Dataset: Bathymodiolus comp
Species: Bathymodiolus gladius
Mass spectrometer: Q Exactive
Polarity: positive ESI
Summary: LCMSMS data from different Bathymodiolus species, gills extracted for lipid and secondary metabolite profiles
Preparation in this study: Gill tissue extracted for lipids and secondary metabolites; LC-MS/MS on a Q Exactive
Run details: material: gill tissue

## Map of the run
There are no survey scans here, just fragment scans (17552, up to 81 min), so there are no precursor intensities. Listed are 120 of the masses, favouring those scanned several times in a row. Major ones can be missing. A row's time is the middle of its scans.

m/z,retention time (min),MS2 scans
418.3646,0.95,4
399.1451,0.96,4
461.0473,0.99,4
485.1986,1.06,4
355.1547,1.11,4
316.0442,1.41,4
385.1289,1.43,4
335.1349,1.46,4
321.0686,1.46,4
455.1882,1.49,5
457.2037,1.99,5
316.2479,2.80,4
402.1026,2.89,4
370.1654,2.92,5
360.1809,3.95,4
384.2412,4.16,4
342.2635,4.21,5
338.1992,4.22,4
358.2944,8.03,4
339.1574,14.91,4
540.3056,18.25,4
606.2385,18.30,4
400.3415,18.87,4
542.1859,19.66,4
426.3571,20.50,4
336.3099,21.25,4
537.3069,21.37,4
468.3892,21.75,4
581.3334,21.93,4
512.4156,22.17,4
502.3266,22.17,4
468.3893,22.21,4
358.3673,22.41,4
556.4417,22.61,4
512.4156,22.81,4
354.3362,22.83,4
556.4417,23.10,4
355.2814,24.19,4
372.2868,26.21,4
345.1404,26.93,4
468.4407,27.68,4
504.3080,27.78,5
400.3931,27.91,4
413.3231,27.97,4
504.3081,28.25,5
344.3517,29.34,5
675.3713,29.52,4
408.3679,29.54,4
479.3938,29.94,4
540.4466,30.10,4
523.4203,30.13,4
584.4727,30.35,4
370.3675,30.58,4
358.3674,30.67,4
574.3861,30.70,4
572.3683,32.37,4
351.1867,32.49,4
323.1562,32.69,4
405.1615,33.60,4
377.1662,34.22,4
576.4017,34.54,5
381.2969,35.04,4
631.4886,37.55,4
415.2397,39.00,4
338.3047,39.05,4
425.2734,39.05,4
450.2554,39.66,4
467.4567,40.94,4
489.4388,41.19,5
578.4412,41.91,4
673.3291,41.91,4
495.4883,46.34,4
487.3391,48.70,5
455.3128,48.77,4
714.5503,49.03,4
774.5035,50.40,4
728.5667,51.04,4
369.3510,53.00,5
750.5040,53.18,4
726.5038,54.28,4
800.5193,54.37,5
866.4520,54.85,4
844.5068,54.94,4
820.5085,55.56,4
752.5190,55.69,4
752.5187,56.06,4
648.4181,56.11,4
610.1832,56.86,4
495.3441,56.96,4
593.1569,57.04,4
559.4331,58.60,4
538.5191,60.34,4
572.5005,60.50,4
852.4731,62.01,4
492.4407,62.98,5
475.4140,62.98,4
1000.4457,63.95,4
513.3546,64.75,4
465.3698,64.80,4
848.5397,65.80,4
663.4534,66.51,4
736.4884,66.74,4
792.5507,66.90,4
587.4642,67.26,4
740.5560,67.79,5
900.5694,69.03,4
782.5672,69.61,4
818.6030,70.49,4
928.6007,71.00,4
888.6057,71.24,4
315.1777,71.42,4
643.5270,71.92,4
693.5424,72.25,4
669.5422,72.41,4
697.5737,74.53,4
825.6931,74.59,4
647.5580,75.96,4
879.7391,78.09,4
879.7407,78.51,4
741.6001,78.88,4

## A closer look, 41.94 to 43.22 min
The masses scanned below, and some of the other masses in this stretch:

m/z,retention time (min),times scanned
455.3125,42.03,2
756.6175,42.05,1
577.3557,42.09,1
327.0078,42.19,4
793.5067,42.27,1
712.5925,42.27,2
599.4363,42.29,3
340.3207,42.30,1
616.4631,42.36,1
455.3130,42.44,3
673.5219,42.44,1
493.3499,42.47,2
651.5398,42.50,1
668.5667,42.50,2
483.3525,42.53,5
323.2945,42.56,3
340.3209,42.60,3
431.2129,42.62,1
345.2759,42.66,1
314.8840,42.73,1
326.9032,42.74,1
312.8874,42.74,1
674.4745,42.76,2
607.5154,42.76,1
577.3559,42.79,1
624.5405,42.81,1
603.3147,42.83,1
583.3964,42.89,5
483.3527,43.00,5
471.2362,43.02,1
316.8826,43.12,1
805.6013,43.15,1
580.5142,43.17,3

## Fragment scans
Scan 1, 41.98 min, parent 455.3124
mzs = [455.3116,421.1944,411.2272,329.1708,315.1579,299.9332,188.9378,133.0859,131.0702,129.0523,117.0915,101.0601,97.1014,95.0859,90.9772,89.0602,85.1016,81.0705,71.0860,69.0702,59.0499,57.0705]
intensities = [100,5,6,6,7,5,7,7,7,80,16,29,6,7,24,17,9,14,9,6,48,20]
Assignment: Low-mass fragments fit 133.0859 C6H13O3+, 131.0702 C6H11O3+, 117.0915 C6H13O2+, 101.0601 C5H9O2+, 97.1014 C7H13+, 95.0859 C7H11+, 89.0602 C4H9O2+, 85.1016 C6H13+, 81.0705 C6H9+, 71.0860 C5H11+, 69.0702 C5H9+, 59.0499 C3H7O+, 57.0705 C4H9+. Often a marker: 89.0602 (polyethylene glycol unit); isomers are possible. Ranked ion formulas (unconfirmed): C27H44NaO4+, score 0.09. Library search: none.

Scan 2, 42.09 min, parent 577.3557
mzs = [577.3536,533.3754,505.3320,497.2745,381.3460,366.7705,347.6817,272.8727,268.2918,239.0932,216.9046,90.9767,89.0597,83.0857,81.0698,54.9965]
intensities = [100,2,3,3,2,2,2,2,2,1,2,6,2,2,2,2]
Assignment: Low-mass fragments fit 89.0597 C4H9O2+, 83.0857 C6H11+, 81.0698 C6H9+. Often a marker: 89.0597 (polyethylene glycol unit); isomers are possible. Formula: undetermined. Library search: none.

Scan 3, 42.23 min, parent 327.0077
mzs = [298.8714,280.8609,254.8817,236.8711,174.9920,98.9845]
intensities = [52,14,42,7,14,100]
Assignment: Tentative composition C9H19Cl3O4P+. Likely class: Organic phosphoric acids and derivatives.
Chance of each structure for C9H18Cl3O4P [M+H]+:
Tris(1-chloro-2-propyl)phosphate, CC(CCl)OP(=O)(OC(C)CCl)OC(C)CCl: 0.22
something else: 0.78

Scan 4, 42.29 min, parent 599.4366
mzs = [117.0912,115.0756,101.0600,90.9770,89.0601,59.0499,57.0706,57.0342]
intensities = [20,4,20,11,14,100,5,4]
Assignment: [M+H]+ of C30H62O11; a weak lead is CC(O)COC(C)COC(C)COC(C)COC(C)COCC(C)OCC(C)OCC(C)OCC(C)OCC(C)O or something close to it. Likely class: Organooxygen compounds.
Peak assignments:
117.0912: C6H13O2+
115.0756: C6H11O2+
101.0600: C5H9O2+
89.0601: C4H9O2+
59.0499: C3H7O+
57.0706: C4H9+
57.0342: C3H5O+

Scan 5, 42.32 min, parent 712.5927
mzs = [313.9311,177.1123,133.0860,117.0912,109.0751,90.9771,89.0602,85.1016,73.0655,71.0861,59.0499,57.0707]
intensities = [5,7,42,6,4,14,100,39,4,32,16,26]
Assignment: C38H82NO10+; most likely C38H78O10 as [M+NH4]+. No structure assigned. Likely class: Organooxygen compounds.
Chance of each structure for C38H78O10 [M+NH4]+:
CCCCCCCCCCCCCCCCCCCCOCCOCCOCCOCCOCCOCCOCCOCCOCCO (in silico): 0.14
CCCCCCCCCCCCCCCCCCOCCOCCOCCOCCOCCOCCOCCOCCOCCOCC: 0.05
CCCCCCCCCCCCCCCCCCOCC(C)OCC(C)OCCOCCOCCOCCOCCOCCOCCO (in silico): 0.03
something else: 0.78
Peak assignments:
117.0912: C6H13O2+
85.1016: C6H13+
73.0655: C4H9O+
71.0861: C5H11+
59.0499: C3H7O+
57.0707: C4H9+

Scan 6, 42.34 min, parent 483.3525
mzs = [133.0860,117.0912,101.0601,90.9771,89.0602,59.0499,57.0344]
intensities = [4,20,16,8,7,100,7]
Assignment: PPG (8), CC(O)COC(C)COC(C)COC(C)COC(C)COC(C)COC(C)COC(C)CO or a close isomer (C24H50O9, [M+H]+). Likely class: Organooxygen compounds.
Chance of each structure for C24H50O9 [M+H]+:
PPG (8), CC(O)COC(C)COC(C)COC(C)COC(C)COC(C)COC(C)COC(C)CO: 0.43
something else: 0.57
Peak assignments:
133.0860: C6H13O3+
117.0912: C6H13O2+
101.0601: C5H9O2+
89.0602: C4H9O2+
59.0499: C3H7O+
57.0344: C3H5O+

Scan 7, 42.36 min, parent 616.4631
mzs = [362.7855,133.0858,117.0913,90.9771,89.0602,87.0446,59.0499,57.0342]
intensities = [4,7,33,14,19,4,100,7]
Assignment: PPG (10), CC(O)COC(C)COC(C)COC(C)COC(C)COC(C)COC(C)COC(C)COC(C)COC(C)CO or a close isomer (C30H62O11, [M+NH4]+).
Chance of each structure for C30H62O11 [M+NH4]+:
PPG (10), CC(O)COC(C)COC(C)COC(C)COC(C)COC(C)COC(C)COC(C)COC(C)COC(C)CO: 0.29
something else: 0.71
Peak assignments:
133.0858: C6H13O3+
117.0913: C6H13O2+
89.0602: C4H9O2+
87.0446: C4H7O2+
59.0499: C3H7O+
57.0342: C3H5O+

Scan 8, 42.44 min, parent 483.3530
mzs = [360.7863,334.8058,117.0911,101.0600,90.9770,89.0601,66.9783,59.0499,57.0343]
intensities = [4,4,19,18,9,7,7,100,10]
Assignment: PPG (8), CC(O)COC(C)COC(C)COC(C)COC(C)COC(C)COC(C)COC(C)CO or a close isomer (C24H50O9, [M+H]+).
Chance of each structure for C24H50O9 [M+H]+:
PPG (8), CC(O)COC(C)COC(C)COC(C)COC(C)COC(C)COC(C)COC(C)CO: 0.43
something else: 0.57
Peak assignments:
117.0911: C6H13O2+
101.0600: C5H9O2+
89.0601: C4H9O2+
59.0499: C3H7O+
57.0343: C3H5O+

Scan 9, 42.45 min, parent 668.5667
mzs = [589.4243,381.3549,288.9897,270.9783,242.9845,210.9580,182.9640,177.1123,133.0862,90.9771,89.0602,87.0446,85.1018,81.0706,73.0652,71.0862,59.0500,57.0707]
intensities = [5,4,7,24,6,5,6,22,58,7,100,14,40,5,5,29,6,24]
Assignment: C36H78NO9+; most likely C36H74O9 as [M+NH4]+. No structure assigned. Likely class: Organooxygen compounds.
Peak assignments:
87.0446: C4H7O2+
85.1018: C6H13+
81.0706: C6H9+
73.0652: C4H9O+
71.0862: C5H11+
59.0500: C3H7O+
57.0707: C4H9+

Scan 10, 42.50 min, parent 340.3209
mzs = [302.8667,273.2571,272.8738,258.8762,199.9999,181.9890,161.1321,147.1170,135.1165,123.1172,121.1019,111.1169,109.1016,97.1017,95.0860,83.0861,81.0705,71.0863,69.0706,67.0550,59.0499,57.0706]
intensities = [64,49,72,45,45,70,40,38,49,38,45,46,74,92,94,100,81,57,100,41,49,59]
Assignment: Composition C21H42NO2+; not identified further. Likely class: Fatty Acyls.
Peak assignments:
161.1321: C12H17+
147.1170: C11H15+
135.1165: C10H15+
123.1172: C9H15+
121.1019: C9H13+
111.1169: C8H15+
109.1016: C8H13+
97.1017: C7H13+
95.0860: C7H11+
83.0861: C6H11+
81.0705: C6H9+
71.0863: C5H11+
69.0706: C5H9+
67.0550: C5H7+
59.0499: C3H7O+
57.0706: C4H9+

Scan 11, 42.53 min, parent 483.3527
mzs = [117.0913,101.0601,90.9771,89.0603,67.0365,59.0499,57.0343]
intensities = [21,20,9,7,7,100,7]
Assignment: PPG (8), CC(O)COC(C)COC(C)COC(C)COC(C)COC(C)COC(C)COC(C)CO or a close isomer (C24H50O9, [M+H]+). Likely class: Organooxygen compounds.
Chance of each structure for C24H50O9 [M+H]+:
PPG (8), CC(O)COC(C)COC(C)COC(C)COC(C)COC(C)COC(C)COC(C)CO: 0.43
something else: 0.57
Peak assignments:
117.0913: C6H13O2+
101.0601: C5H9O2+
89.0603: C4H9O2+
59.0499: C3H7O+
57.0343: C3H5O+

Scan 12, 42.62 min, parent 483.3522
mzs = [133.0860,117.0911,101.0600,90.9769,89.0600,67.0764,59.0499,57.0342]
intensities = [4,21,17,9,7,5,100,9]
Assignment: PPG (8), CC(O)COC(C)COC(C)COC(C)COC(C)COC(C)COC(C)COC(C)CO or a close isomer (C24H50O9, [M+H]+). Likely class: Organooxygen compounds.
Chance of each structure for C24H50O9 [M+H]+:
PPG (8), CC(O)COC(C)COC(C)COC(C)COC(C)COC(C)COC(C)COC(C)CO: 0.43
something else: 0.57
Peak assignments:
133.0860: C6H13O3+
117.0911: C6H13O2+
101.0600: C5H9O2+
89.0600: C4H9O2+
59.0499: C3H7O+
57.0342: C3H5O+

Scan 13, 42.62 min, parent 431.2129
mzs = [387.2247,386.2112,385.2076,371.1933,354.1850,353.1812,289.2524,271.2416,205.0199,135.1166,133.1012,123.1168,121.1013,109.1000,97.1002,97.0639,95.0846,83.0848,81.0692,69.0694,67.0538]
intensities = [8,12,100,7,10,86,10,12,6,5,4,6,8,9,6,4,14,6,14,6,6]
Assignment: Low-mass fragments fit 123.1168 C9H15+, 121.1013 C9H13+. Ranked ion formulas (unconfirmed): C17H35O12+, score 0.34. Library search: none.

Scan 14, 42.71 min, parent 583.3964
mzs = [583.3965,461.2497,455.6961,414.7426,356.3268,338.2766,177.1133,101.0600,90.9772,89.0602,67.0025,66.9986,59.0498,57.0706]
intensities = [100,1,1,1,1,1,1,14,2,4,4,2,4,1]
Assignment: Low-mass fragments fit 101.0600 C5H9O2+, 89.0602 C4H9O2+, 59.0498 C3H7O+, 57.0706 C4H9+. Often a marker: 89.0602 (polyethylene glycol unit); isomers are possible. Formula: undetermined. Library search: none.

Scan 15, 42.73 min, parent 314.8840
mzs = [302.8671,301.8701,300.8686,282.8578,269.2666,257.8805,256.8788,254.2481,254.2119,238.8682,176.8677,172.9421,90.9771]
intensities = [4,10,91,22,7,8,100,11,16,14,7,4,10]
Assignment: Reads as inorganic or metal-containing ion.

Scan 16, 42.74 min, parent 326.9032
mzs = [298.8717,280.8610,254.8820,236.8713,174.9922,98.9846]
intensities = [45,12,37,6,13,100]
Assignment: Reads as inorganic or metal-containing ion.

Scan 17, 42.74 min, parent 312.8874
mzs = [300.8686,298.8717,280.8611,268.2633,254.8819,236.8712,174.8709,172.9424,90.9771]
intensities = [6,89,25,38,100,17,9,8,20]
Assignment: Reads as inorganic or metal-containing ion.

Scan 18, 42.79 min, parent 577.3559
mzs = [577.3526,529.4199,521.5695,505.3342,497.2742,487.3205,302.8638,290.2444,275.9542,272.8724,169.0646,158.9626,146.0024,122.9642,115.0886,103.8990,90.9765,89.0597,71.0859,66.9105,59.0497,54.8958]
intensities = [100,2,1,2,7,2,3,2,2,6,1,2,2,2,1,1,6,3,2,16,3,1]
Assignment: Low-mass fragments fit 89.0597 C4H9O2+, 71.0859 C5H11+, 59.0497 C3H7O+. Often a marker: 89.0597 (polyethylene glycol unit); isomers are possible. Formula: undetermined. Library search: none.

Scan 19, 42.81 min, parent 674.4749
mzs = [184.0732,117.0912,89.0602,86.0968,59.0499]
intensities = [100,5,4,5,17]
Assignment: Level 3: PC 28:2 | C36H68NO8P | [M+H]+. Only the total of carbons and double bonds is known.
Peak assignments:
184.0732: C5H15NO4P+
117.0912: C6H13O2+
86.0968: C5H12N+
59.0499: C3H7O+

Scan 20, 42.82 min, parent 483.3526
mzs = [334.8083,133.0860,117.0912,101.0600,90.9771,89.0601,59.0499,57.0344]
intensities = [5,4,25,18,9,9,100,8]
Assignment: PPG (8), CC(O)COC(C)COC(C)COC(C)COC(C)COC(C)COC(C)COC(C)CO or a close isomer (C24H50O9, [M+H]+). Likely class: Organooxygen compounds.
Chance of each structure for C24H50O9 [M+H]+:
PPG (8), CC(O)COC(C)COC(C)COC(C)COC(C)COC(C)COC(C)COC(C)CO: 0.43
something else: 0.57
Peak assignments:
133.0860: C6H13O3+
117.0912: C6H13O2+
101.0600: C5H9O2+
89.0601: C4H9O2+
59.0499: C3H7O+
57.0344: C3H5O+

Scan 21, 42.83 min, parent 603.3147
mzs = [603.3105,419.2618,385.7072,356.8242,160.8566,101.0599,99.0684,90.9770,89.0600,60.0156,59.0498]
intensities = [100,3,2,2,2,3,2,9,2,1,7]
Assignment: Low-mass fragments fit 101.0599 C5H9O2+, 89.0600 C4H9O2+, 59.0498 C3H7O+. Often a marker: 89.0600 (polyethylene glycol unit); isomers are possible. Formula: undetermined. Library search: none.

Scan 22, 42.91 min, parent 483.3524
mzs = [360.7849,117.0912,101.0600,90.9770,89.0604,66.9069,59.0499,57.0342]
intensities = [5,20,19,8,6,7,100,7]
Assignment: PPG (8), CC(O)COC(C)COC(C)COC(C)COC(C)COC(C)COC(C)COC(C)CO or a close isomer (C24H50O9, [M+H]+). Likely class: Organooxygen compounds.
Chance of each structure for C24H50O9 [M+H]+:
PPG (8), CC(O)COC(C)COC(C)COC(C)COC(C)COC(C)COC(C)COC(C)CO: 0.43
something else: 0.57
Peak assignments:
117.0912: C6H13O2+
101.0600: C5H9O2+
89.0604: C4H9O2+
59.0499: C3H7O+
57.0342: C3H5O+

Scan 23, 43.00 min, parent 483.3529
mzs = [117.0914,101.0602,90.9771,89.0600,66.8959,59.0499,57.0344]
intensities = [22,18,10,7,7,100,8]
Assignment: PPG (8), CC(O)COC(C)COC(C)COC(C)COC(C)COC(C)COC(C)COC(C)CO or a close isomer (C24H50O9, [M+H]+).
Chance of each structure for C24H50O9 [M+H]+:
PPG (8), CC(O)COC(C)COC(C)COC(C)COC(C)COC(C)COC(C)COC(C)CO: 0.43
something else: 0.57
Peak assignments:
117.0914: C6H13O2+
101.0602: C5H9O2+
89.0600: C4H9O2+
59.0499: C3H7O+
57.0344: C3H5O+

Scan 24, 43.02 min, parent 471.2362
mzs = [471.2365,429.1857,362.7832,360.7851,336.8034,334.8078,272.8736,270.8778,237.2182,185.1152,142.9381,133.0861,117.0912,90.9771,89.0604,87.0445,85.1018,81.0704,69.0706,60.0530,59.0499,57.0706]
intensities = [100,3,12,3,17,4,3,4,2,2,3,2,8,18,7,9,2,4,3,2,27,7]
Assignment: Low-mass fragments fit 133.0861 C6H13O3+, 117.0912 C6H13O2+, 89.0604 C4H9O2+, 87.0445 C4H7O2+, 85.1018 C6H13+, 81.0704 C6H9+, 69.0706 C5H9+, 57.0706 C4H9+. Often a marker: 89.0604 (polyethylene glycol unit); isomers are possible. Formula: undetermined. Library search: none.

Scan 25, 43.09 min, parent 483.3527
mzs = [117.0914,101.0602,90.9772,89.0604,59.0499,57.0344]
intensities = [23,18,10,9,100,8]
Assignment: PPG (8), CC(O)COC(C)COC(C)COC(C)COC(C)COC(C)COC(C)COC(C)CO or a close isomer (C24H50O9, [M+H]+). Likely class: Organooxygen compounds.
Chance of each structure for C24H50O9 [M+H]+:
PPG (8), CC(O)COC(C)COC(C)COC(C)COC(C)COC(C)COC(C)COC(C)CO: 0.43
something else: 0.57
Peak assignments:
117.0914: C6H13O2+
101.0602: C5H9O2+
89.0604: C4H9O2+
59.0499: C3H7O+
57.0344: C3H5O+

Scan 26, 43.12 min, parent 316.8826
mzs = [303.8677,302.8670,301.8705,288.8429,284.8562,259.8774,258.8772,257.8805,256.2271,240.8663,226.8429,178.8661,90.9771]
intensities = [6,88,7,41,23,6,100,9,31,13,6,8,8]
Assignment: Reads as inorganic or metal-containing ion.

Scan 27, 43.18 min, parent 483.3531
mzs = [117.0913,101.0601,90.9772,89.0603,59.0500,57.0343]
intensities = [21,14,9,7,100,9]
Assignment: PPG (8), CC(O)COC(C)COC(C)COC(C)COC(C)COC(C)COC(C)COC(C)CO or a close isomer (C24H50O9, [M+H]+). Likely class: Organooxygen compounds.
Chance of each structure for C24H50O9 [M+H]+:
PPG (8), CC(O)COC(C)COC(C)COC(C)COC(C)COC(C)COC(C)COC(C)CO: 0.43
something else: 0.57
Peak assignments:
117.0913: C6H13O2+
101.0601: C5H9O2+
89.0603: C4H9O2+
59.0500: C3H7O+
57.0343: C3H5O+

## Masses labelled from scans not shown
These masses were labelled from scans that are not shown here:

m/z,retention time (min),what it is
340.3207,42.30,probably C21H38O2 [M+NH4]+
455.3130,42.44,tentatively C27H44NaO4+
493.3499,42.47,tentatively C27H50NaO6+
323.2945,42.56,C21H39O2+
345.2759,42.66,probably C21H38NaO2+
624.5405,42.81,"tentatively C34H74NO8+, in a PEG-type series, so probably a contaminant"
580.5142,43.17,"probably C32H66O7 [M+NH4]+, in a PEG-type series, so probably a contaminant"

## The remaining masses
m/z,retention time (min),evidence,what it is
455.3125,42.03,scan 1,no label
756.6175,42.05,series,"probably a PEG-type polymer or detergent, in a series with steps of C2H4O"
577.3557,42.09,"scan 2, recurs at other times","no label (perhaps background, or a peak's tail)"
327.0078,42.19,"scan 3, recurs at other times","tentatively C9H19Cl3O4P+ (perhaps background, or a peak's tail)"
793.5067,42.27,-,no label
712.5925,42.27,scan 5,"probably C38H78O10 [M+NH4]+, in a PEG-type series, so probably a contaminant"
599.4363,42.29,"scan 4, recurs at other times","tentatively CC(O)COC(C)COC(C)COC(C)COC(C)COCC(C)OCC(C)OCC(C)OCC(C)OCC(C)O or an isomer, C30H62O11 [M+H]+, usually a lab contaminant (perhaps background, or a peak's tail)"
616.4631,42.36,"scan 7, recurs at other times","PPG (10) or an isomer, C30H62O11 [M+NH4]+, usually a lab contaminant (perhaps background, or a peak's tail)"
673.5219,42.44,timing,"probably [M+Na]+ of the molecule that gives 668.5667 (C36H74O9), in a PEG-type series, so probably a contaminant"
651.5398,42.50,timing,"probably [M+H]+ of the molecule that gives 668.5667 (C36H74O9), in a PEG-type series, so probably a contaminant"
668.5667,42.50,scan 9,"probably C36H74O9 [M+NH4]+, in a PEG-type series, so probably a contaminant"
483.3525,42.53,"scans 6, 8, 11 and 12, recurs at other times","PPG (8) or an isomer, C24H50O9 [M+H]+, usually a lab contaminant (perhaps background, or a peak's tail)"
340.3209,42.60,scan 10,C21H42NO2+
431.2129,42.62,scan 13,no label
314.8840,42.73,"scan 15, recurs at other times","probably an inorganic or metal-containing ion (perhaps background, or a peak's tail)"
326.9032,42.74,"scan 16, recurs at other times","probably an inorganic or metal-containing ion (perhaps background, or a peak's tail)"
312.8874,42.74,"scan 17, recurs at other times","probably an inorganic or metal-containing ion (perhaps background, or a peak's tail)"
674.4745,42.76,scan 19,"PC 28:2, C36H68NO8P [M+H]+"
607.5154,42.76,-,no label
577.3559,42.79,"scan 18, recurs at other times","no label (perhaps background, or a peak's tail)"
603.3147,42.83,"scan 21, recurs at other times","no label (perhaps background, or a peak's tail)"
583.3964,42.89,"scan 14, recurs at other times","no label (perhaps background, or a peak's tail)"
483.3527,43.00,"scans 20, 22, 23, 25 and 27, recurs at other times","PPG (8) or an isomer, C24H50O9 [M+H]+, usually a lab contaminant (perhaps background, or a peak's tail)"
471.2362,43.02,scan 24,no label
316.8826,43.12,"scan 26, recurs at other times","probably an inorganic or metal-containing ion (perhaps background, or a peak's tail)"
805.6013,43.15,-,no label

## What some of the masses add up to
- At 42.50 min, 3 masses probably come from one molecule, C36H74O9, in a PEG-type series, so probably a contaminant: 668.5667 [M+NH4]+, 651.5398 [M+H]+ and 673.5219 [M+Na]+.